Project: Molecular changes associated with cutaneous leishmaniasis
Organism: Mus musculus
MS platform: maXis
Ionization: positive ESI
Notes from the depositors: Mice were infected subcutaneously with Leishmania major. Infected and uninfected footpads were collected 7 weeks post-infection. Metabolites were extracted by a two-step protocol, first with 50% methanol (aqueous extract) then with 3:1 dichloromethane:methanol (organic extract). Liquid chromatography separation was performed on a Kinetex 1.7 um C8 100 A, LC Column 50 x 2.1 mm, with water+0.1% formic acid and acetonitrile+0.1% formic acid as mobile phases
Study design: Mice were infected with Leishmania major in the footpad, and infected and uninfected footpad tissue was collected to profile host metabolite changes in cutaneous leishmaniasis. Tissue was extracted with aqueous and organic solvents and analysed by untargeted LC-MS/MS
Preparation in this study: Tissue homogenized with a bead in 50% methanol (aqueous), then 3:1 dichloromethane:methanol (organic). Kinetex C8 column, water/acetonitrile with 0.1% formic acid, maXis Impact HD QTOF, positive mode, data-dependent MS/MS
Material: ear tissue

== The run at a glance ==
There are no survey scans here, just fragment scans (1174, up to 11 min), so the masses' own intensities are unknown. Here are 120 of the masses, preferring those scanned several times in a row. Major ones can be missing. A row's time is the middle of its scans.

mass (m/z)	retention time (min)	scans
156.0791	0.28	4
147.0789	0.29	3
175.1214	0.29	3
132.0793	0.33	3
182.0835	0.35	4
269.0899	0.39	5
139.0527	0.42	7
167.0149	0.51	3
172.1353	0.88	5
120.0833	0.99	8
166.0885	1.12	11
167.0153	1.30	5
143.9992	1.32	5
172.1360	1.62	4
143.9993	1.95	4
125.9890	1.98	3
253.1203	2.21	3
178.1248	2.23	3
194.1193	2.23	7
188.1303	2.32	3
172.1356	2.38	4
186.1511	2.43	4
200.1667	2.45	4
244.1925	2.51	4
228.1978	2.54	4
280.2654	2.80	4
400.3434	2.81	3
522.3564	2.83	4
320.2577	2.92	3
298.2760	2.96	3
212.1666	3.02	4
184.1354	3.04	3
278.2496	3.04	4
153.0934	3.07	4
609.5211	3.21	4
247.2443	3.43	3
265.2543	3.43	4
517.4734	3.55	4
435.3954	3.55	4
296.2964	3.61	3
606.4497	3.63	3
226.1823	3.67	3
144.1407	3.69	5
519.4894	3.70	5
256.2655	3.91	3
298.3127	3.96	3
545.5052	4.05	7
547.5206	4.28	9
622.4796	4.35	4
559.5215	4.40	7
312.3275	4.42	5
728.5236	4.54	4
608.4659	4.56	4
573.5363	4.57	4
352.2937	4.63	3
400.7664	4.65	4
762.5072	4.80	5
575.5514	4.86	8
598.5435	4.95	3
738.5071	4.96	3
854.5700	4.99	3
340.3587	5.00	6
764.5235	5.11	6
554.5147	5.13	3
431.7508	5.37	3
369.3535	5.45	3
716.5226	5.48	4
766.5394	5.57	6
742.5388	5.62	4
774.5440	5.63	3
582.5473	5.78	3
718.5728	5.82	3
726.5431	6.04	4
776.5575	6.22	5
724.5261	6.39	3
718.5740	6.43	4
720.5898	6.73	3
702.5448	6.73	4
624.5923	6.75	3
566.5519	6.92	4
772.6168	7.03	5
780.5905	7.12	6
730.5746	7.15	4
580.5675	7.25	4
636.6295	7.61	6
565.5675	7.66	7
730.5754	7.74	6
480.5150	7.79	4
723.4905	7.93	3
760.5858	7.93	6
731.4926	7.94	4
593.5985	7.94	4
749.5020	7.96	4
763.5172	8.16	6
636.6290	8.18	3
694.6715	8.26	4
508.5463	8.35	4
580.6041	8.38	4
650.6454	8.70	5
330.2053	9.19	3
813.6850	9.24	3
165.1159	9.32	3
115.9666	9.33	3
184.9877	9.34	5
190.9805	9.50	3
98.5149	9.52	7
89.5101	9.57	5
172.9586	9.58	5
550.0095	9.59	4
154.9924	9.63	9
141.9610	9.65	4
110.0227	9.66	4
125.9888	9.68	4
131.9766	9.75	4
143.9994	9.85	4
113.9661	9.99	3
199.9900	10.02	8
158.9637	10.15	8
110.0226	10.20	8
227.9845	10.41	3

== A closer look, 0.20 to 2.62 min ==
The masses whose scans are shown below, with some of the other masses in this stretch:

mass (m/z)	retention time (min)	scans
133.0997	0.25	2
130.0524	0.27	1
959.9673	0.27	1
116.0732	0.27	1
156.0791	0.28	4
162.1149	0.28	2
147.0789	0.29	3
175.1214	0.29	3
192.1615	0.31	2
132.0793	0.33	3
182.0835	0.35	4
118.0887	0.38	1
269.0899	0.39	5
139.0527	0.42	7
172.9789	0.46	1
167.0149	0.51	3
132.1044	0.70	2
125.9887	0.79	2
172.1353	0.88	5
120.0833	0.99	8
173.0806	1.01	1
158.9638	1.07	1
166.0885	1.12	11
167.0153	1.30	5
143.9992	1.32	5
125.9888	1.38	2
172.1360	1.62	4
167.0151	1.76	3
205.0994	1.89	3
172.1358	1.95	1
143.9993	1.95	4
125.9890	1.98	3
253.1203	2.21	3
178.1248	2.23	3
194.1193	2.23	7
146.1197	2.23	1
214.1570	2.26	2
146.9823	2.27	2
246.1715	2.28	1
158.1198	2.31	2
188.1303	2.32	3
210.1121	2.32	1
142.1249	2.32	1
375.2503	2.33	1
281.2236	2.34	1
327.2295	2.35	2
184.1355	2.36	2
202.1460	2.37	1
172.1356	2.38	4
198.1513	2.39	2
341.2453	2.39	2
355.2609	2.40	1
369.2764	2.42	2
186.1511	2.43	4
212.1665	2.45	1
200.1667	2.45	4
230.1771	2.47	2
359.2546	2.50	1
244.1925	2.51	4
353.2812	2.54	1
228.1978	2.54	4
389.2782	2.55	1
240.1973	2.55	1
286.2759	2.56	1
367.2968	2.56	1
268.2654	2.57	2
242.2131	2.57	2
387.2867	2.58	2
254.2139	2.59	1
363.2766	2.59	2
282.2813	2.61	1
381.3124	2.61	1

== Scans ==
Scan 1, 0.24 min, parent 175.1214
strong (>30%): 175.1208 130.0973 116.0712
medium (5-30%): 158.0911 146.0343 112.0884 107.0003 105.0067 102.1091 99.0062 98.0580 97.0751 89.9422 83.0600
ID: Mass differences fit C6H6 to 97.0751. Small ions: 116.0712 C5H10NO2+.

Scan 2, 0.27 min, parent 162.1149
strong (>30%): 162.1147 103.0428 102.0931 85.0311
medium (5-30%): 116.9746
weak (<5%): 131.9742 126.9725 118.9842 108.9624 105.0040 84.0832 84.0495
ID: Mass differences fit C2H4O2 to 102.0931. Small ions: 102.0931 C5H12NO+.

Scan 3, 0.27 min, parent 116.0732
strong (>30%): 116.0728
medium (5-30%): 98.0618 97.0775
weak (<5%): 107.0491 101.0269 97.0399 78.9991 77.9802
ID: Mass differences fit H2O to 98.0618. Small ions: 98.0618 C5H8NO+.

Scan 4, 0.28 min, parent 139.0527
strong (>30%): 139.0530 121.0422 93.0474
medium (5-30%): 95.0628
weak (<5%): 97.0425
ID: Mass differences fit H2O to 121.0422, CO2 to 95.0628, CH2O2 to 93.0474. Tentative formulas, best first: C4H12O3P+ 0.50.

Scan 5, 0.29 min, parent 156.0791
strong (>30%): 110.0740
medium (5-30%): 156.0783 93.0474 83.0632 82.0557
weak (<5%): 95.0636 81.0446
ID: Mass differences fit CH2O2 to 110.0740. Tentative formulas, best first: C4H15NO3P+ 0.31.

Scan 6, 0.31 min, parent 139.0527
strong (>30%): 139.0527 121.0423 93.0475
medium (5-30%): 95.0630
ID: Mass differences fit H2O to 121.0423, CO2 to 95.0630, CH2O2 to 93.0475. Tentative formulas, best first: C4H12O3P+ 0.54. The first would be C4H11O3P as [M+H]+.

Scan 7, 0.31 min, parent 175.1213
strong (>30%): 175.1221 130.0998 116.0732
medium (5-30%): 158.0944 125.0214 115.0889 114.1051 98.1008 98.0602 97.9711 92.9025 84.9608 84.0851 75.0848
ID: Mass differences fit NH3 to 158.0944, CH3NO to 130.0998.

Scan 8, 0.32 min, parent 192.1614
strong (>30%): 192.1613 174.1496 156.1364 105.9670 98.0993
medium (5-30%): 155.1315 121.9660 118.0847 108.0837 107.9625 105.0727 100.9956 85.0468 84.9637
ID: Tentative composition C9H22NO3+. Some main peaks are unassigned, so the spectrum may be mixed.

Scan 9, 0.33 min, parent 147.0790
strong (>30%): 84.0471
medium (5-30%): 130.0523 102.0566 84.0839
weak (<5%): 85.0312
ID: Mass differences fit NH3 to 130.0523. Small ions: 102.0566 C4H8NO2+.

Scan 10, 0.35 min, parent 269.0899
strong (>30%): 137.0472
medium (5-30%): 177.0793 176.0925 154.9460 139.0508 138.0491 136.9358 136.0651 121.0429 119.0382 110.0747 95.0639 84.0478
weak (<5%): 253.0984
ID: C10H13N4O5+; most likely C10H12N4O5 as [M+H]+. No structure assigned. Likely class: Purine nucleosides.

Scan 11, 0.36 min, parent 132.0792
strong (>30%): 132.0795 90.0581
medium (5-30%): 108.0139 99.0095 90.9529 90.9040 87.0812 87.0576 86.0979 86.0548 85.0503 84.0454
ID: Mass differences fit CH3NO to 87.0576. Small ions: 84.0454 C4H6NO+.

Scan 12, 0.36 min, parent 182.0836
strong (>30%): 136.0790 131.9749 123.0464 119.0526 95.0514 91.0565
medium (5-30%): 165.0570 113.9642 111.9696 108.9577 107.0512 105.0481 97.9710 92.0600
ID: Mass differences fit CH2O2 to 136.0790, C2H5NO2 to 107.0512. Tentative formulas, best first: C6H16NO3S+ 0.54. The first would be C6H15NO3S as [M+H]+. If C6H16NO3S+: fragment formulas: 165.0570 C6H13O3S+, 136.0790 C5H14NOS+, 123.0464 C4H11O2S+, 119.0526 C5H11OS+, 107.0512 C4H11OS+, 91.0565 C4H11S+.

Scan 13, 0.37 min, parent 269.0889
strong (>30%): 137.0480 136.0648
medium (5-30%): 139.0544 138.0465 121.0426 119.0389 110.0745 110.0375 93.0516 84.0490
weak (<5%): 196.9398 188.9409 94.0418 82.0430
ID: C10H13N4O5+; most likely C10H12N4O5 as [M+H]+. No structure assigned. This scan alone may not settle the call.
Ranked candidates for C10H12N4O5 [M+H]+: Allopurinol riboside, OCC1OC(n2ncc3c(O)ncnc32)C(O)C1O: 19%; Inosine, O=c1nc[nH]c2c1ncn2C1OC(CO)C(O)C1O: 5%; not listed: 76%

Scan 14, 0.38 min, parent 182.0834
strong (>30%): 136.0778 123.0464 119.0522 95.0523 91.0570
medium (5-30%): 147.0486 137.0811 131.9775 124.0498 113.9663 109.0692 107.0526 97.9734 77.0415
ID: Mass differences fit CH2O2 to 136.0778, C2H5NO2 to 107.0526.

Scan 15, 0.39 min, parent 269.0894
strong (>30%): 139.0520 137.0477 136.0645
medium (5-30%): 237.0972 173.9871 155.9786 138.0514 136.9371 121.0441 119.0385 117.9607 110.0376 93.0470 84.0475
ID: C10H13N4O5+; most likely C10H12N4O5 as [M+H]+. No structure assigned. Likely class: Purine nucleosides.
Ranked candidates for C10H12N4O5 [M+H]+: Allopurinol riboside, OCC1OC(n2ncc3c(O)ncnc32)C(O)C1O: 26%; Inosine, O=c1nc[nH]c2c1ncn2C1OC(CO)C(O)C1O: 7%; not listed: 67%

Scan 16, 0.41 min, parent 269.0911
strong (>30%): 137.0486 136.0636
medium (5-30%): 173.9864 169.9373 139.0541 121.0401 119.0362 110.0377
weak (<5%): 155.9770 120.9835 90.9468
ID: C10H13N4O5+; most likely C10H12N4O5 as [M+H]+. No structure assigned. This scan alone may not settle the call.
Ranked candidates for C10H12N4O5 [M+H]+: Allopurinol riboside, OCC1OC(n2ncc3c(O)ncnc32)C(O)C1O: 19%; Inosine, O=c1nc[nH]c2c1ncn2C1OC(CO)C(O)C1O: 5%; not listed: 76%
Peak formulas, by exact mass: 119.0362 C5H3N4+

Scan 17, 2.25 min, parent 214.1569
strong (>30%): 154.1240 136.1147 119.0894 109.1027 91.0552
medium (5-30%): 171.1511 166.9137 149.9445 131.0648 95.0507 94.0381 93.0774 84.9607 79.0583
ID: Mass differences fit HNCO to 171.1511. Small ions: 171.1511 C9H19N2O+, 109.1027 C8H13+, 95.0507 C6H7O+.

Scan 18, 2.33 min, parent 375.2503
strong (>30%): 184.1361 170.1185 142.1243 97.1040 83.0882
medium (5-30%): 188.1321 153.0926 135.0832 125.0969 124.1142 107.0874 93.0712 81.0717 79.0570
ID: Composition C18H35N2O6+; not identified further.
Peak formulas, by exact mass: 81.0717 C6H9+; 93.0712 C7H9+; 107.0874 C8H11+; 125.0969 C8H13O+; 142.1243 C8H16NO+; 153.0926 C9H13O2+; 170.1185 C9H16NO2+

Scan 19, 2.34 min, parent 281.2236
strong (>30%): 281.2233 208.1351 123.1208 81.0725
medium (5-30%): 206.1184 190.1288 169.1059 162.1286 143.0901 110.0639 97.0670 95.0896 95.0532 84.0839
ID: Tentative composition C16H29N2O2+. Some main peaks are unassigned, so the spectrum may be mixed.

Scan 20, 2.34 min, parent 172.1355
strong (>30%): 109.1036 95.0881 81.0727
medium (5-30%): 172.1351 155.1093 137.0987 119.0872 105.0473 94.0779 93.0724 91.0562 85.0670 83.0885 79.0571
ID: Mass differences fit NH3 to 155.1093, C3H9NO2 to 81.0727.

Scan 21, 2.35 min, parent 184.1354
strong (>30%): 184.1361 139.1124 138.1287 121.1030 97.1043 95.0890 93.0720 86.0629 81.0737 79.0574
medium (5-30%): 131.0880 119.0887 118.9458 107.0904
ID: Mass differences fit CH2O2 to 138.1287, C3H9NO2 to 93.0720. Small ions: 138.1287 C9H16N+, 121.1030 C9H13+.

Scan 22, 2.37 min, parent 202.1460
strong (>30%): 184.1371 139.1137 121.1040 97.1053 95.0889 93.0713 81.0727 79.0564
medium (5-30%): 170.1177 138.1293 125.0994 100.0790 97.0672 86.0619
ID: Tentative composition C10H20NO3+. This ion alone may not settle the call. Some main peaks are unassigned, so the spectrum may be mixed.

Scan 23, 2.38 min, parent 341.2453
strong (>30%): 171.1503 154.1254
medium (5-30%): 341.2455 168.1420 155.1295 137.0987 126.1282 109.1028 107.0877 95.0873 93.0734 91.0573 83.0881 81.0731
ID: Composition C18H33N2O4+; not identified further. This scan alone may not settle the call. Some main peaks are unassigned, so the spectrum may be mixed.

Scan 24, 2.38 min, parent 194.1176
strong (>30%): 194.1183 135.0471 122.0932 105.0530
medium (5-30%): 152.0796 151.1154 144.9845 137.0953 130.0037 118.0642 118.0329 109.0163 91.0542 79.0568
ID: C11H16NO2+; most likely C11H15NO2 as [M+H]+. No structure assigned. Some main peaks are unassigned, so the spectrum may be mixed.

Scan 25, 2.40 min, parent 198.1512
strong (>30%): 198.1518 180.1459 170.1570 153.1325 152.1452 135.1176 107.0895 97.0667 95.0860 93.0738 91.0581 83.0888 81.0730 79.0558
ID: Mass differences fit CO to 170.1570, CH2O2 to 152.1452. Small ions: 152.1452 C10H18N+, 135.1176 C10H15+, 95.0860 C7H11+, 79.0558 C6H7+.

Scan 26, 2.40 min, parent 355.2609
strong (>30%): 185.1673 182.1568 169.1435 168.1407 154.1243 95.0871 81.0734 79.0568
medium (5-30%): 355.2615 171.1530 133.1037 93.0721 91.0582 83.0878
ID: Small ions: 154.1243 C9H16NO+, 95.0871 C7H11+.

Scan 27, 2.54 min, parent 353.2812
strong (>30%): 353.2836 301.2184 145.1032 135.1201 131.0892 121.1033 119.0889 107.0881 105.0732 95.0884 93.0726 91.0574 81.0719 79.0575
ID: Unassigned.

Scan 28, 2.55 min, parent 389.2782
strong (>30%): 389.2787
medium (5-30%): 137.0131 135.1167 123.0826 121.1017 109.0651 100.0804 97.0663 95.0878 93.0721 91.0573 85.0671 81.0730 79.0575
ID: Small ions: 121.1017 C9H13+, 97.0663 C6H9O+.

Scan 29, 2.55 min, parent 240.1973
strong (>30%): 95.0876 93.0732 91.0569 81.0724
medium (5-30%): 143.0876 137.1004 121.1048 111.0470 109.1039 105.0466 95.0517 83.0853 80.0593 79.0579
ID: Tentative composition C14H26NO2+. This scan alone may not settle the call. Some main peaks are unassigned, so the spectrum may be mixed.

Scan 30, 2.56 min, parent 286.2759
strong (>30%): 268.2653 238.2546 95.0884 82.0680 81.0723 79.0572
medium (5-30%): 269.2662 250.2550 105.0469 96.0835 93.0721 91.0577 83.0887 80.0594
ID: Tentative composition C17H36NO2+. This scan alone may not settle the call. Some main peaks are unassigned, so the spectrum may be mixed.

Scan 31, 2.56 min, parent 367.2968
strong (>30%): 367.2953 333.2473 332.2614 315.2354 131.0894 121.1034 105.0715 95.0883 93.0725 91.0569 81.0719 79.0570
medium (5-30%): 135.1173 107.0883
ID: Tentative composition C26H39O+. This spectrum alone may not be enough to confirm it. Some main peaks are unassigned, so the spectrum may be mixed.

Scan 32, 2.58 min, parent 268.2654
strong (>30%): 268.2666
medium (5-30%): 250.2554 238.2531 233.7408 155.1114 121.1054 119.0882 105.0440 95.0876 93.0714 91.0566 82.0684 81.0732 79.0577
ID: Mass differences fit H2O to 250.2554, CH2O to 238.2531.

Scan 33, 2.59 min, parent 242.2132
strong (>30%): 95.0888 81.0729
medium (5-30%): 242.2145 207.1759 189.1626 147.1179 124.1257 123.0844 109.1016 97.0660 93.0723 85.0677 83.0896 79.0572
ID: Composition C14H28NO2+; not identified further. Some main peaks are unassigned, so the spectrum may be mixed.

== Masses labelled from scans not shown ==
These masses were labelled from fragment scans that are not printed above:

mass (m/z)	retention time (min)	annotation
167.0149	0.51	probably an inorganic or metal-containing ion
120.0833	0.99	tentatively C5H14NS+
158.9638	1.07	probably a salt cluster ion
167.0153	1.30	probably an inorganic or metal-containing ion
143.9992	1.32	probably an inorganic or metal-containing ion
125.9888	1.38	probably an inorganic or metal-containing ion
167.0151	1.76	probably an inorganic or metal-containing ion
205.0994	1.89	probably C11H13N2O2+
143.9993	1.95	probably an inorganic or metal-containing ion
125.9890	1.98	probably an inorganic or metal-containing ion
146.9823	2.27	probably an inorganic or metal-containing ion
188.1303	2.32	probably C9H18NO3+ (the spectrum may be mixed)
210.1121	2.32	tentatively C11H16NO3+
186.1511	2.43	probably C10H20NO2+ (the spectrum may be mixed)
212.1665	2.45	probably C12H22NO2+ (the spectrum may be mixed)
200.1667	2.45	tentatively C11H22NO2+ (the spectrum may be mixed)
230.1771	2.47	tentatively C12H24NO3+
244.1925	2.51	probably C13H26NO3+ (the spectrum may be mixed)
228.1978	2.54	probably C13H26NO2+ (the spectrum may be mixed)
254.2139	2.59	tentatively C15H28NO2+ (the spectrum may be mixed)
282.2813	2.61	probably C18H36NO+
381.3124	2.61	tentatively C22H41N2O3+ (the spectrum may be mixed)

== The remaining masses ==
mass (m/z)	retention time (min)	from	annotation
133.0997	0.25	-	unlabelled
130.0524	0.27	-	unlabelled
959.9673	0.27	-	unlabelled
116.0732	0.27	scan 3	unlabelled
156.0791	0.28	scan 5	unlabelled
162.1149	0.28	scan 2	unlabelled
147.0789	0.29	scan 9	unlabelled
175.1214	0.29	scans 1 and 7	unlabelled
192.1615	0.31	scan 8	tentatively C9H22NO3+ (the spectrum may be mixed)
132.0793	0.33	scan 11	unlabelled
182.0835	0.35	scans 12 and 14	unlabelled
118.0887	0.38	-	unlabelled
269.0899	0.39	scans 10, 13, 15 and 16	probably C10H12N4O5 [M+H]+
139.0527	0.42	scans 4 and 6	unlabelled
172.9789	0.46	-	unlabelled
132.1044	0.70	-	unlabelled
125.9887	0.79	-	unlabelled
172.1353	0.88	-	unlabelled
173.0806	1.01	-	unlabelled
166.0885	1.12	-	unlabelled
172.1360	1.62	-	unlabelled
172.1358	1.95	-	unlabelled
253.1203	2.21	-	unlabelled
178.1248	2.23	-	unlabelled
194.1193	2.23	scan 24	probably C11H15NO2 [M+H]+ (the spectrum may be mixed)
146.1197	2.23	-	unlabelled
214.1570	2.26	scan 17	unlabelled
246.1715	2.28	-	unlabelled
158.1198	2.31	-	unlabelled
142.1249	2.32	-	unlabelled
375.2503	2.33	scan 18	C18H35N2O6+
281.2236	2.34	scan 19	tentatively C16H29N2O2+ (the spectrum may be mixed)
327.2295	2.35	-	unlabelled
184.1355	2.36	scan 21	unlabelled
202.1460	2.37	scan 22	tentatively C10H20NO3+ (the spectrum may be mixed)
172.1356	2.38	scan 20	unlabelled
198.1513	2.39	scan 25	unlabelled
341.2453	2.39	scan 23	probably C18H33N2O4+ (the spectrum may be mixed)
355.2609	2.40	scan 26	unlabelled
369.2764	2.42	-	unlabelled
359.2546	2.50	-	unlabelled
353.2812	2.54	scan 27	unlabelled
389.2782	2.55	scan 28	unlabelled
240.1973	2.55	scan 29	tentatively C14H26NO2+ (the spectrum may be mixed)
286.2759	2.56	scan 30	tentatively C17H36NO2+ (the spectrum may be mixed)
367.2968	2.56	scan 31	tentatively C26H39O+ (the spectrum may be mixed)
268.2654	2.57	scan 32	unlabelled
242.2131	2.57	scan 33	probably C14H28NO2+ (the spectrum may be mixed)
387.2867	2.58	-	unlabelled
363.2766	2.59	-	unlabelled